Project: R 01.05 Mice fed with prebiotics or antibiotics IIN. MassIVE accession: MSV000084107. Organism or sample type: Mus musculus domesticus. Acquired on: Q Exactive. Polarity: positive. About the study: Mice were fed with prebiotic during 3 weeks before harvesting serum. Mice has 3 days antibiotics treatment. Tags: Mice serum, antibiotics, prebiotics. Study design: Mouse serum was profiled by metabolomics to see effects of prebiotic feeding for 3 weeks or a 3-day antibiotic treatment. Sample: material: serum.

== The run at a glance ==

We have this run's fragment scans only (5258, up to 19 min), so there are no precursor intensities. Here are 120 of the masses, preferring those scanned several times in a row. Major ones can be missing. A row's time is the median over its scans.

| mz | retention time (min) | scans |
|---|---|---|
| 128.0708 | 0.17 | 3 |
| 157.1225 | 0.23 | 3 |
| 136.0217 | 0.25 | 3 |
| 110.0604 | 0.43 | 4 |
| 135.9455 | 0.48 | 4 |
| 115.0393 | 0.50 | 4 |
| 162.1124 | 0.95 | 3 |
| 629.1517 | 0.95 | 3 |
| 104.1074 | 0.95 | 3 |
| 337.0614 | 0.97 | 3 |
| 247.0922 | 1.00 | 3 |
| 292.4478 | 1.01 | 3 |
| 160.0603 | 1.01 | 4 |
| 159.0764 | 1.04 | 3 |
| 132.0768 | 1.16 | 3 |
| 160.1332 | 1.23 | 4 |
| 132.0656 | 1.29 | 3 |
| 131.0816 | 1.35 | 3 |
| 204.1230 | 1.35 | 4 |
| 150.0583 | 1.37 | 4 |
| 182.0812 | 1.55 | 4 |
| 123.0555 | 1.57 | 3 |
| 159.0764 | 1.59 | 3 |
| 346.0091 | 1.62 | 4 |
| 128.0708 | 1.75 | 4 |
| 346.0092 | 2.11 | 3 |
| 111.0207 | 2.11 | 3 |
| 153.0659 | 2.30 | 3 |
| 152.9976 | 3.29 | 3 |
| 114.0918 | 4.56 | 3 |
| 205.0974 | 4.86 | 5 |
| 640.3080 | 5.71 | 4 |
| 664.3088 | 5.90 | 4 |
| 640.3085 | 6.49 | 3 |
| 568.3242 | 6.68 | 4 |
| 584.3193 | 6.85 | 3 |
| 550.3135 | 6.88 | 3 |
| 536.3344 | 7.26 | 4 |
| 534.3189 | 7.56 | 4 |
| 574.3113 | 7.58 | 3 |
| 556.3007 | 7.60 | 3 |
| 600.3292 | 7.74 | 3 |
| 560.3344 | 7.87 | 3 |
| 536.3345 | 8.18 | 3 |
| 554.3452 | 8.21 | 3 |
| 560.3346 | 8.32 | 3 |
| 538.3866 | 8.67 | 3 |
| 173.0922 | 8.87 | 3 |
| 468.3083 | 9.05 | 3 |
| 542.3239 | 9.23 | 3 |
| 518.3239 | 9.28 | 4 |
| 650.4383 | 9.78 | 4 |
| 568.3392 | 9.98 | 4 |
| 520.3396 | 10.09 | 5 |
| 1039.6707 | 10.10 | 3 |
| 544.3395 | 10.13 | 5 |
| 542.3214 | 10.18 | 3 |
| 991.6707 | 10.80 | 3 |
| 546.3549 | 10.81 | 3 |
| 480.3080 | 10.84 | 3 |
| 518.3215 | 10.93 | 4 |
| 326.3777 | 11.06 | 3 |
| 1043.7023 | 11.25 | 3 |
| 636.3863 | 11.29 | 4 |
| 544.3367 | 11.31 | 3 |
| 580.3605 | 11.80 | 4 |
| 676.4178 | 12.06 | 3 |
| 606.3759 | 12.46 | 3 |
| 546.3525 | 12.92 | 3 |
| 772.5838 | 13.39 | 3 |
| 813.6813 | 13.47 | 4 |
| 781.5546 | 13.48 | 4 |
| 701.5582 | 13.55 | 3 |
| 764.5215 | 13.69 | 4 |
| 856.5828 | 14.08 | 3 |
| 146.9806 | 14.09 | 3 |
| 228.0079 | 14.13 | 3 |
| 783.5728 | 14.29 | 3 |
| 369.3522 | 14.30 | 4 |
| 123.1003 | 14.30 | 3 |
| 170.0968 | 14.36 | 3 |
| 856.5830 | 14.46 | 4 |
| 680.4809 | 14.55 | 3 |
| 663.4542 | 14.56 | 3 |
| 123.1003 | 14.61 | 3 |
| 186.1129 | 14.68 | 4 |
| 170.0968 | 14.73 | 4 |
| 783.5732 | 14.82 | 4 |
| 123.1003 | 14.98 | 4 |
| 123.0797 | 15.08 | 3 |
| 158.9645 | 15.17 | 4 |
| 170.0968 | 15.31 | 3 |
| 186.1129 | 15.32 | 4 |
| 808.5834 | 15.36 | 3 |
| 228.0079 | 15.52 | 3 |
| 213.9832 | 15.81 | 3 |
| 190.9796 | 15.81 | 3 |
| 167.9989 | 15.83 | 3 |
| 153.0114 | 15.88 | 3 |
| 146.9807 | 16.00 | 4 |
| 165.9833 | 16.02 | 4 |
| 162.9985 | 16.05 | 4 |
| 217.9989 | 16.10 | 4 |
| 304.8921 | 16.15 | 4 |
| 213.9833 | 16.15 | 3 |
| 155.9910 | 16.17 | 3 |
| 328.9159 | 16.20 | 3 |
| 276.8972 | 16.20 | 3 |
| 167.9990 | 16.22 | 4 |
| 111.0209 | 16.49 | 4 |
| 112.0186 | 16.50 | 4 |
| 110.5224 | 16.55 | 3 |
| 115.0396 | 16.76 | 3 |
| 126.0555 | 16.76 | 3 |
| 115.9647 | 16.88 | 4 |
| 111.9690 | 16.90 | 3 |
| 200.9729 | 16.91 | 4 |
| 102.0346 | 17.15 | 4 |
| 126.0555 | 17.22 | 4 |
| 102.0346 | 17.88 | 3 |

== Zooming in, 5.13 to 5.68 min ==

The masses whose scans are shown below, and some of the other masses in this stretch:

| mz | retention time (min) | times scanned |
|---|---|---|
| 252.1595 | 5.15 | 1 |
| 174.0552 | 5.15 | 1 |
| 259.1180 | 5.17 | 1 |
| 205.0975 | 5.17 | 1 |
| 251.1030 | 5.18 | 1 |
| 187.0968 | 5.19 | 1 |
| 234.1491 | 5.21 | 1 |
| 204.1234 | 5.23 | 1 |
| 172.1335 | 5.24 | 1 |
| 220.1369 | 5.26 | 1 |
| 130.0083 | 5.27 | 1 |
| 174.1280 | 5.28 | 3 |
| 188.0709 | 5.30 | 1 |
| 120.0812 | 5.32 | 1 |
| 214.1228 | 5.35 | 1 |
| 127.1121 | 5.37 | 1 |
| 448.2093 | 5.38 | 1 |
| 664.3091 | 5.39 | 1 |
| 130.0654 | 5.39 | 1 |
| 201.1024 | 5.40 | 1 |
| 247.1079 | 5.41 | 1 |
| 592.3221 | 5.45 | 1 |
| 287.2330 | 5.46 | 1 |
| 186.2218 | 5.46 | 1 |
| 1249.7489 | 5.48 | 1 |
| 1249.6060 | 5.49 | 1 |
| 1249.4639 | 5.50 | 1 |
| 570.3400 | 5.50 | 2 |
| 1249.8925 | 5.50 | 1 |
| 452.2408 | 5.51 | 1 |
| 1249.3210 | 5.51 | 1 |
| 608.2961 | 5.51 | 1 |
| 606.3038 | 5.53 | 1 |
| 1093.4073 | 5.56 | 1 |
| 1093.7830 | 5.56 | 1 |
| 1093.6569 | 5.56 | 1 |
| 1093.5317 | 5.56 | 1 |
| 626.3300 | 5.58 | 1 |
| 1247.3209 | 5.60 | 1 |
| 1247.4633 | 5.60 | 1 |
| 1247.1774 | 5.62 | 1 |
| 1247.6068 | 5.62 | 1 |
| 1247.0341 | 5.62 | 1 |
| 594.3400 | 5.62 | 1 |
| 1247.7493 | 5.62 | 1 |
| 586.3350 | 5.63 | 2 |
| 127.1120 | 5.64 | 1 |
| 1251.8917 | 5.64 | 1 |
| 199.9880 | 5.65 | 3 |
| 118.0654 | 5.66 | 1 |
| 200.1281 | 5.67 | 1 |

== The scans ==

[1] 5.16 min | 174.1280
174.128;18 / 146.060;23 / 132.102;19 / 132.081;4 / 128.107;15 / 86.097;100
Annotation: The ion is C12H16N+. This scan alone may not settle the call.
Peak assignments:
- m/z 86.097 C5H12N+ (loss of C7H4)
- m/z 132.081 C9H10N+ (loss of C3H6)
- m/z 174.128 C12H16N+ precursor
Chance of each structure for C12H15N [M+H]+:
- 2,2,4-Trimethyl-1,2-dihydroquinoline, CC1=CC(C)(C)Nc2ccccc21, p=0.15
- other, p=0.85

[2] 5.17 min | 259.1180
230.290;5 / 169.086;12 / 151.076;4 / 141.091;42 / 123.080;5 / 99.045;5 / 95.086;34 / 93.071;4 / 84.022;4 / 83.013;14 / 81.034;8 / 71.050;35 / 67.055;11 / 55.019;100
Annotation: Ion formula probably C12H19O6+.
Peak assignments:
- m/z 55.019 C3H3O+
- m/z 67.055 C5H7+
- m/z 71.050 C4H7O+
- m/z 81.034 C5H5O+
- m/z 83.013 C4H3O2+
- m/z 93.071 C7H9+
- m/z 95.086 C7H11+
- m/z 99.045 C5H7O2+
- m/z 123.080 C8H11O+
- m/z 141.091 C8H13O2+
- m/z 151.076 C9H11O2+
- m/z 169.086 C9H13O3+ (loss of C3H6O3)

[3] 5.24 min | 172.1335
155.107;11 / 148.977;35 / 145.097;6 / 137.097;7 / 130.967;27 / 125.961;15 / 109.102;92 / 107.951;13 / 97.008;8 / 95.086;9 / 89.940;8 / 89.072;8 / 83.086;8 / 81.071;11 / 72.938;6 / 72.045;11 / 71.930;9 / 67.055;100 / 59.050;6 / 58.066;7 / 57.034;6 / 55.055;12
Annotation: Ion C9H18NO2+, likely [M+NH4]+ of C9H14O2; structure open.
Peak assignments:
- m/z 55.055 C4H7+
- m/z 57.034 C3H5O+
- m/z 59.050 C3H7O+
- m/z 67.055 C5H7+
- m/z 81.071 C6H9+ (loss of C3H9NO2)
- m/z 83.086 C6H11+ (loss of C3H7NO2)
- m/z 95.086 C7H11+ (loss of C2H7NO2)
- m/z 109.102 C8H13+ (loss of CH5NO2)
- m/z 137.097 C9H13O+ (loss of H2O + NH3)
- m/z 155.107 C9H15O2+ (loss of NH3)

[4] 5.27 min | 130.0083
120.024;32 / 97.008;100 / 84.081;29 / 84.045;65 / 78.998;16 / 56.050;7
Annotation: Probably not a sample metabolite as such: aluminium adduct ion, AlC3H5NO3+.

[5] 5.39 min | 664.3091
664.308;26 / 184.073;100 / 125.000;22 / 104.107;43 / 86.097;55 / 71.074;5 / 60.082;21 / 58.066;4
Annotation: Formula candidates: C35H47NNaO10+ 0.58; C32H51KNO11+ 0.11. If right, neutral C35H47NO10, [M+Na]+. Assuming C35H47NNaO10+: peaks explained: 104.107 C5H14NO+, 86.097 C5H12N+, 60.082 C3H10N+, 58.066 C3H8N+.

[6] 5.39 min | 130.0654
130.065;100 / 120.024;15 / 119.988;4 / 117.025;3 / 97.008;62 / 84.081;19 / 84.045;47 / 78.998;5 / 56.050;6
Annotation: Ion formula probably C9H8N+. May be an in-source fragment. Much of the strong signal is not assigned to this ion.

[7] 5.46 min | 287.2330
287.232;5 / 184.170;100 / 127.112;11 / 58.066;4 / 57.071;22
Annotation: Likely carboxymethyl-dimethyl-[3-(octanoylamino)propyl]azanium, CCCCCCCC(=O)NCCC[N+](C)(C)CC(=O)[O-] (C15H30N2O3, [M+H]+). Likely class: Carboxylic acids and derivatives.
Peak assignments:
- m/z 57.071 C4H9+ (piece *CCCC)
- m/z 127.112 C8H15O+ (piece *C(=O)CCCCCCC)
- m/z 184.170 C11H22NO+ (piece *CCCNC(=O)CCCCCCC)
- m/z 287.232 C15H31N2O3+ precursor
Chance of each structure for C15H30N2O3 [M+H]+:
- carboxymethyl-dimethyl-[3-(octanoylamino)propyl]azanium, CCCCCCCC(=O)NCCC[N+](C)(C)CC(=O)[O-], p=0.72
- other, p=0.28

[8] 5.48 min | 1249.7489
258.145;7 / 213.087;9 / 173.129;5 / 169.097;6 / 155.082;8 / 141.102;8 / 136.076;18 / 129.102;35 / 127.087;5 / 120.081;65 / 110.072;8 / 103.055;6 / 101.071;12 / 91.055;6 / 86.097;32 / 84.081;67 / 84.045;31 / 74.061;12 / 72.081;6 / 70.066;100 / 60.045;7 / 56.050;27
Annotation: Fragments with one fitting formula: 127.087 C6H11N2O+, 120.081 C8H10N+, 110.072 C5H8N3+, 103.055 C8H7+, 101.071 C4H9N2O+, 91.055 C7H7+, 86.097 C5H12N+, 84.081 C5H10N+, 84.045 C4H6NO+, 74.061 C3H8NO+, 72.081 C4H10N+, 70.066 C4H8N+, 60.045 C2H6NO+, 56.050 C3H6N+. Often a marker: 120.081 (phenylalanine immonium), 86.097 (leucine or isoleucine immonium), 84.081 (lysine or pipecolate immonium); isomers are possible.

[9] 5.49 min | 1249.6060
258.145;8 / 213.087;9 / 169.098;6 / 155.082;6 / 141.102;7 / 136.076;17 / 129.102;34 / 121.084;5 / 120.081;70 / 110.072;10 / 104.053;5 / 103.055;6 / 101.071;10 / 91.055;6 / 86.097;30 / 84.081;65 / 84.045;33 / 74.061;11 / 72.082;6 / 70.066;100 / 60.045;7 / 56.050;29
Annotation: Fragments with one fitting formula: 169.098 C8H13N2O2+, 120.081 C8H10N+, 110.072 C5H8N3+, 103.055 C8H7+, 101.071 C4H9N2O+, 91.055 C7H7+, 86.097 C5H12N+, 84.081 C5H10N+, 84.045 C4H6NO+, 74.061 C3H8NO+, 72.082 C4H10N+, 70.066 C4H8N+, 60.045 C2H6NO+, 56.050 C3H6N+. Often a marker: 120.081 (phenylalanine immonium), 86.097 (leucine or isoleucine immonium), 84.081 (lysine or pipecolate immonium); isomers are possible.

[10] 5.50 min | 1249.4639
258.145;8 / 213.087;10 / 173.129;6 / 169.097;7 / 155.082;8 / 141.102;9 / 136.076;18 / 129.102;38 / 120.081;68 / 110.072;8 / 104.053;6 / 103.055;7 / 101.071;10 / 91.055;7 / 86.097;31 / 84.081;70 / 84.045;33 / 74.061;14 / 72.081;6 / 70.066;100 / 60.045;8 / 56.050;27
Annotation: Fragments with one fitting formula: 120.081 C8H10N+, 110.072 C5H8N3+, 103.055 C8H7+, 101.071 C4H9N2O+, 91.055 C7H7+, 86.097 C5H12N+, 84.081 C5H10N+, 84.045 C4H6NO+, 74.061 C3H8NO+, 72.081 C4H10N+, 70.066 C4H8N+, 60.045 C2H6NO+, 56.050 C3H6N+. Often a marker: 120.081 (phenylalanine immonium), 86.097 (leucine or isoleucine immonium), 84.081 (lysine or pipecolate immonium); isomers are possible.

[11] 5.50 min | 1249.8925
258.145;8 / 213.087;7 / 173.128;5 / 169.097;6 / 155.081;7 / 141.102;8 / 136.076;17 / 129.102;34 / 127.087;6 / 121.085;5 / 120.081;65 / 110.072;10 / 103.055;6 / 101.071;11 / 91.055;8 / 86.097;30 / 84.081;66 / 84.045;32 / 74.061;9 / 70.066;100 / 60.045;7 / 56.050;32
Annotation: Fragments with one fitting formula: 129.102 C6H13N2O+, 120.081 C8H10N+, 110.072 C5H8N3+, 103.055 C8H7+, 101.071 C4H9N2O+, 91.055 C7H7+, 86.097 C5H12N+, 84.081 C5H10N+, 84.045 C4H6NO+, 74.061 C3H8NO+, 70.066 C4H8N+, 60.045 C2H6NO+, 56.050 C3H6N+. Often a marker: 120.081 (phenylalanine immonium), 86.097 (leucine or isoleucine immonium), 84.081 (lysine or pipecolate immonium); isomers are possible.

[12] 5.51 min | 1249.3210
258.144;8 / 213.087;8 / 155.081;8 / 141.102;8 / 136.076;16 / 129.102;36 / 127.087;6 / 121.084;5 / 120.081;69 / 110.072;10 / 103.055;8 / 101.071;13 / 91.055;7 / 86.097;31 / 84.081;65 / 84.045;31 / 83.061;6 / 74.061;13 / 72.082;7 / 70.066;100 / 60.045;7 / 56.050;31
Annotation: Fragments with one fitting formula: 129.102 C6H13N2O+, 127.087 C6H11N2O+, 120.081 C8H10N+, 110.072 C5H8N3+, 103.055 C8H7+, 101.071 C4H9N2O+, 91.055 C7H7+, 86.097 C5H12N+, 84.081 C5H10N+, 84.045 C4H6NO+, 83.061 C4H7N2+, 74.061 C3H8NO+, 72.082 C4H10N+, 70.066 C4H8N+, 60.045 C2H6NO+, 56.050 C3H6N+. Often a marker: 120.081 (phenylalanine immonium), 86.097 (leucine or isoleucine immonium), 84.081 (lysine or pipecolate immonium); isomers are possible.

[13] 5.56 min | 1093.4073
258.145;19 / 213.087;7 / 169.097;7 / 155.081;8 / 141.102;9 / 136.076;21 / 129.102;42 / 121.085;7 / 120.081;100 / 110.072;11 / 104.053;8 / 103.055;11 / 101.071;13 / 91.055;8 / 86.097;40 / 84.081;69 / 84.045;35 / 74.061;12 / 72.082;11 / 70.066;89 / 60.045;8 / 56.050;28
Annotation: Fragments with one fitting formula: 120.081 C8H10N+, 110.072 C5H8N3+, 103.055 C8H7+, 101.071 C4H9N2O+, 91.055 C7H7+, 86.097 C5H12N+, 84.081 C5H10N+, 84.045 C4H6NO+, 74.061 C3H8NO+, 72.082 C4H10N+, 70.066 C4H8N+, 60.045 C2H6NO+, 56.050 C3H6N+. Often a marker: 120.081 (phenylalanine immonium), 86.097 (leucine or isoleucine immonium), 84.081 (lysine or pipecolate immonium); isomers are possible.

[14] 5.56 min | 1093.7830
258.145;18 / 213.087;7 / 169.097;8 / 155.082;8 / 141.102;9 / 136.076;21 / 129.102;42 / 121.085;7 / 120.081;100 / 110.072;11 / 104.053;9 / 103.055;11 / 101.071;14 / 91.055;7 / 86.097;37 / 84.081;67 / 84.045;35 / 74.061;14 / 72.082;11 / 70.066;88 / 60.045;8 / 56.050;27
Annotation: Fragments with one fitting formula: 120.081 C8H10N+, 110.072 C5H8N3+, 103.055 C8H7+, 101.071 C4H9N2O+, 91.055 C7H7+, 86.097 C5H12N+, 84.081 C5H10N+, 84.045 C4H6NO+, 74.061 C3H8NO+, 72.082 C4H10N+, 70.066 C4H8N+, 60.045 C2H6NO+, 56.050 C3H6N+. Often a marker: 120.081 (phenylalanine immonium), 86.097 (leucine or isoleucine immonium), 84.081 (lysine or pipecolate immonium); isomers are possible.

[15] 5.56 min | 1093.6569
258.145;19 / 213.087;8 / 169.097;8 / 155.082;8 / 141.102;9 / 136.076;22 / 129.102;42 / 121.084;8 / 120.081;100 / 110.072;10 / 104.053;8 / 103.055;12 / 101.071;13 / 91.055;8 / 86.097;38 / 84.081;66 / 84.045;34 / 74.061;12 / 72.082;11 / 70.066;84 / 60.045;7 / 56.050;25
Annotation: Fragments with one fitting formula: 120.081 C8H10N+, 110.072 C5H8N3+, 103.055 C8H7+, 101.071 C4H9N2O+, 91.055 C7H7+, 86.097 C5H12N+, 84.081 C5H10N+, 84.045 C4H6NO+, 74.061 C3H8NO+, 72.082 C4H10N+, 70.066 C4H8N+, 60.045 C2H6NO+, 56.050 C3H6N+. Often a marker: 120.081 (phenylalanine immonium), 86.097 (leucine or isoleucine immonium), 84.081 (lysine or pipecolate immonium); isomers are possible.

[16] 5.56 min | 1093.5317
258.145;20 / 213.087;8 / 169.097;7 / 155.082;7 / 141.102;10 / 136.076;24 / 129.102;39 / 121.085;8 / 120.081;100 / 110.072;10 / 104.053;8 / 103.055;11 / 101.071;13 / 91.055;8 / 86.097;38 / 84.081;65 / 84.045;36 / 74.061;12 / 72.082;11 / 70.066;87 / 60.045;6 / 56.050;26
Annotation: Fragments with one fitting formula: 120.081 C8H10N+, 110.072 C5H8N3+, 103.055 C8H7+, 101.071 C4H9N2O+, 91.055 C7H7+, 86.097 C5H12N+, 84.081 C5H10N+, 84.045 C4H6NO+, 74.061 C3H8NO+, 72.082 C4H10N+, 70.066 C4H8N+, 60.045 C2H6NO+, 56.050 C3H6N+. Often a marker: 120.081 (phenylalanine immonium), 86.097 (leucine or isoleucine immonium), 84.081 (lysine or pipecolate immonium); isomers are possible.

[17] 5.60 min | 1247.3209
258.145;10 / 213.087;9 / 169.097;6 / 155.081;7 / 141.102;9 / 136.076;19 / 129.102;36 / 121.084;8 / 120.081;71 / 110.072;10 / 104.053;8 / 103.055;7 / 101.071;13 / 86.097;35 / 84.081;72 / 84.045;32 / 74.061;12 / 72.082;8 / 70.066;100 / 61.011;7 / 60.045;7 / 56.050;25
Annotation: Fragments with one fitting formula: 129.102 C6H13N2O+, 120.081 C8H10N+, 110.072 C5H8N3+, 103.055 C8H7+, 101.071 C4H9N2O+, 86.097 C5H12N+, 84.081 C5H10N+, 84.045 C4H6NO+, 74.061 C3H8NO+, 72.082 C4H10N+, 70.066 C4H8N+, 60.045 C2H6NO+, 56.050 C3H6N+. Often a marker: 120.081 (phenylalanine immonium), 86.097 (leucine or isoleucine immonium), 84.081 (lysine or pipecolate immonium); isomers are possible.

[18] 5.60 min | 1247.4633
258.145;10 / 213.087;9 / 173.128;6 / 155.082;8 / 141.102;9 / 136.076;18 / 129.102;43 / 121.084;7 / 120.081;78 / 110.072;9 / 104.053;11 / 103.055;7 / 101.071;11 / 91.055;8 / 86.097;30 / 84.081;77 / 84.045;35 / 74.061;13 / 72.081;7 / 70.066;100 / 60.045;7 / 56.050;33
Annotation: Fragments with one fitting formula: 120.081 C8H10N+, 110.072 C5H8N3+, 103.055 C8H7+, 101.071 C4H9N2O+, 91.055 C7H7+, 86.097 C5H12N+, 84.081 C5H10N+, 84.045 C4H6NO+, 74.061 C3H8NO+, 72.081 C4H10N+, 70.066 C4H8N+, 60.045 C2H6NO+, 56.050 C3H6N+. Often a marker: 120.081 (phenylalanine immonium), 86.097 (leucine or isoleucine immonium), 84.081 (lysine or pipecolate immonium); isomers are possible.

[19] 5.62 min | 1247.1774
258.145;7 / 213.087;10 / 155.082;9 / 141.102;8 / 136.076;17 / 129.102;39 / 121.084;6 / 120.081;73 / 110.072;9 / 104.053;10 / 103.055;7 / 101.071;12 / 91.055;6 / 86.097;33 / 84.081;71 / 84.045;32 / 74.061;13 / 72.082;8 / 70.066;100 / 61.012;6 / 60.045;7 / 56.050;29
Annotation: Fragments with one fitting formula: 120.081 C8H10N+, 110.072 C5H8N3+, 103.055 C8H7+, 101.071 C4H9N2O+, 91.055 C7H7+, 86.097 C5H12N+, 84.081 C5H10N+, 84.045 C4H6NO+, 74.061 C3H8NO+, 72.082 C4H10N+, 70.066 C4H8N+, 60.045 C2H6NO+, 56.050 C3H6N+. Often a marker: 120.081 (phenylalanine immonium), 86.097 (leucine or isoleucine immonium), 84.081 (lysine or pipecolate immonium); isomers are possible.

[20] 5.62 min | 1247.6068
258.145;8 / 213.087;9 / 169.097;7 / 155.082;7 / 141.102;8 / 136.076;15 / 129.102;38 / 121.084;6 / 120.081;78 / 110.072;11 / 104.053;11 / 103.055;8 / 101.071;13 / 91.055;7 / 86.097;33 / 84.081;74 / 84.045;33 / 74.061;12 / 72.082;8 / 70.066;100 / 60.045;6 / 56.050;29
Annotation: Fragments with one fitting formula: 120.081 C8H10N+, 110.072 C5H8N3+, 103.055 C8H7+, 101.071 C4H9N2O+, 91.055 C7H7+, 86.097 C5H12N+, 84.081 C5H10N+, 84.045 C4H6NO+, 74.061 C3H8NO+, 72.082 C4H10N+, 70.066 C4H8N+, 60.045 C2H6NO+, 56.050 C3H6N+. Often a marker: 120.081 (phenylalanine immonium), 86.097 (leucine or isoleucine immonium), 84.081 (lysine or pipecolate immonium); isomers are possible.

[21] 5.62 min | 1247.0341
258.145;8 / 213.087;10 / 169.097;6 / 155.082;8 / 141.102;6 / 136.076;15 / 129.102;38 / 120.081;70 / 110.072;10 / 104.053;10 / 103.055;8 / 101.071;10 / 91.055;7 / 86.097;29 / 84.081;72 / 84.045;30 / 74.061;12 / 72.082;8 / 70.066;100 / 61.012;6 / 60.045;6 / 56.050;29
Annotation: Fragments with one fitting formula: 120.081 C8H10N+, 110.072 C5H8N3+, 103.055 C8H7+, 101.071 C4H9N2O+, 91.055 C7H7+, 86.097 C5H12N+, 84.081 C5H10N+, 84.045 C4H6NO+, 74.061 C3H8NO+, 72.082 C4H10N+, 70.066 C4H8N+, 60.045 C2H6NO+, 56.050 C3H6N+. Often a marker: 120.081 (phenylalanine immonium), 86.097 (leucine or isoleucine immonium), 84.081 (lysine or pipecolate immonium); isomers are possible.

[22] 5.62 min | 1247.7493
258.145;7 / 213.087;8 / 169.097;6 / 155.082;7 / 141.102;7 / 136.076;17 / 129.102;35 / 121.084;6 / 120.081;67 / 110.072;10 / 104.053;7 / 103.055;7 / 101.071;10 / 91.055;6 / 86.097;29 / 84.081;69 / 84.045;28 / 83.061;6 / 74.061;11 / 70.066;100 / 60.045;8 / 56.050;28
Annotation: Ion formula probably C62H99N14O13+.
Peak assignments:
- m/z 56.050 C3H6N+
- m/z 60.045 C2H6NO+
- m/z 70.066 C4H8N+
- m/z 74.061 C3H8NO+
- m/z 83.061 C4H7N2+
- m/z 84.045 C4H6NO+
- m/z 84.081 C5H10N+
- m/z 86.097 C5H12N+
- m/z 91.055 C7H7+
- m/z 101.071 C4H9N2O+
- m/z 103.055 C8H7+
- m/z 110.072 C5H8N3+
- m/z 120.081 C8H10N+
- m/z 129.102 C6H13N2O+
- m/z 136.076 C8H10NO+
- m/z 141.102 C7H13N2O+
- m/z 155.082 C7H11N2O2+
- m/z 169.097 C8H13N2O2+
- m/z 258.145 C11H20N3O4+

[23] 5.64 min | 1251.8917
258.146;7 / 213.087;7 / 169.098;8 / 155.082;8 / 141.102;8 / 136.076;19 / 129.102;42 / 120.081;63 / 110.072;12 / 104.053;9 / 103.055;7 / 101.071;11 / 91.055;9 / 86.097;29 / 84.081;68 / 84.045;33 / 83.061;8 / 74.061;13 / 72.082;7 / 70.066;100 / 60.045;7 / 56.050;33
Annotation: Fragments with one fitting formula: 169.098 C8H13N2O2+, 136.076 C8H10NO+, 120.081 C8H10N+, 110.072 C5H8N3+, 103.055 C8H7+, 101.071 C4H9N2O+, 91.055 C7H7+, 86.097 C5H12N+, 84.081 C5H10N+, 84.045 C4H6NO+, 83.061 C4H7N2+, 74.061 C3H8NO+, 72.082 C4H10N+, 70.066 C4H8N+, 56.050 C3H6N+. Often a marker: 136.076 (tyrosine immonium), 120.081 (phenylalanine immonium), 86.097 (leucine or isoleucine immonium); isomers are possible.

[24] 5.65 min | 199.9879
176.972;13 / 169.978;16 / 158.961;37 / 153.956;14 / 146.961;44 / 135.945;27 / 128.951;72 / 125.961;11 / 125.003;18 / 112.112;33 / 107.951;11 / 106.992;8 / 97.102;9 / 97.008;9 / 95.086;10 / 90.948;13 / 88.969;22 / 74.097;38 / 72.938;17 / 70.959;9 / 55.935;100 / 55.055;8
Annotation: Likely inorganic or metal-containing ion.

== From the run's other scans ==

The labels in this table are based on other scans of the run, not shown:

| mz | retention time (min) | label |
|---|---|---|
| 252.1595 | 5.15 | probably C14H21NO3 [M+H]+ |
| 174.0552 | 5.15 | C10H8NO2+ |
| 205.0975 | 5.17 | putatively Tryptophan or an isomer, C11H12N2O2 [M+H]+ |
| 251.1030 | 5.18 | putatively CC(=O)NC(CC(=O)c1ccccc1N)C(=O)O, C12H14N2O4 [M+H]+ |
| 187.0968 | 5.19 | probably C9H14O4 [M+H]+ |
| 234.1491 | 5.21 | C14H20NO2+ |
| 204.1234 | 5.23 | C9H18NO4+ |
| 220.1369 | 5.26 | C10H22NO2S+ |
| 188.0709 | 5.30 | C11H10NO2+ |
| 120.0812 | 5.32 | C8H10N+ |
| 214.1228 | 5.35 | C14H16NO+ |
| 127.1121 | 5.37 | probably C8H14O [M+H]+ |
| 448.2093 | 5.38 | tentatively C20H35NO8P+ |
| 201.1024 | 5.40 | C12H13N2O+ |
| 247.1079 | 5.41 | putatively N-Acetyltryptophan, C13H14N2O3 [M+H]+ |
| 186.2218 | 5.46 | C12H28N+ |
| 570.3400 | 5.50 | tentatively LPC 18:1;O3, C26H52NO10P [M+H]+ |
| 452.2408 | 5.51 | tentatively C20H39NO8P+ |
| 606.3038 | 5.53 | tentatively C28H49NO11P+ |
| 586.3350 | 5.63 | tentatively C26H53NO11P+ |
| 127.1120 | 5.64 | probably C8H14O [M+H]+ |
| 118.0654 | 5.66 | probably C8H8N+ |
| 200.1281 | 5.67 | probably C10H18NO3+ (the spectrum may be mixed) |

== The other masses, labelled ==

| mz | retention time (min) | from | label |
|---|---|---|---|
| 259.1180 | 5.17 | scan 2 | tentatively C12H19O6+ |
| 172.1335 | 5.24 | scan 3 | probably C9H14O2 [M+NH4]+ |
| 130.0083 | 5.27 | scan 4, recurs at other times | probably an aluminium adduct ion (perhaps background, or a peak's tail) |
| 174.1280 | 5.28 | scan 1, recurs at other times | probably C12H16N+ (perhaps background, or a peak's tail) |
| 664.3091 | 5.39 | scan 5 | unknown |
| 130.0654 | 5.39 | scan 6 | tentatively C9H8N+ (the spectrum may be mixed) |
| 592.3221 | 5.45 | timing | probably [M+Na]+ of the molecule that gives 570.3400 (tentatively LPC 18:1;O3) |
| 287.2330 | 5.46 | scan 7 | likely carboxymethyl-dimethyl-[3-(octanoylamino)propyl]azanium, C15H30N2O3 [M+H]+, usually a lab contaminant |
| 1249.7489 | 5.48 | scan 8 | unknown |
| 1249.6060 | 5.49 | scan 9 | unknown |
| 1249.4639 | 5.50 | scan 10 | unknown |
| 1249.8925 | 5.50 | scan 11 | unknown |
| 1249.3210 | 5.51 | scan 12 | unknown |
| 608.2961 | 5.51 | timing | probably [M+K]+ of the molecule that gives 570.3400 (tentatively LPC 18:1;O3) |
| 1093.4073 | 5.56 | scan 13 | unknown |
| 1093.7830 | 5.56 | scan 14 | unknown |
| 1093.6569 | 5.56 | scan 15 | unknown |
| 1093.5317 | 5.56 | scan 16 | unknown |
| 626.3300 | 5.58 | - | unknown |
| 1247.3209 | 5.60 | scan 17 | unknown |
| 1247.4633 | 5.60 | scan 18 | unknown |
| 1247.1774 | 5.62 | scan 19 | unknown |
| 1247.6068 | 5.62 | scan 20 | unknown |
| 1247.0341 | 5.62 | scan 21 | unknown |
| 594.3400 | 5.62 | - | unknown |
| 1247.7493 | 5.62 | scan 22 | tentatively C62H99N14O13+ |
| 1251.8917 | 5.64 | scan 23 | unknown |
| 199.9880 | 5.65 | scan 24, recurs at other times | probably an inorganic or metal-containing ion (perhaps background, or a peak's tail) |

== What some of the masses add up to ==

- At 5.50 min, 3 masses probably come from one molecule, tentatively LPC 18:1;O3 (C26H52NO10P): 570.3400 [M+H]+, 592.3221 [M+Na]+ and 608.2961 [M+K]+.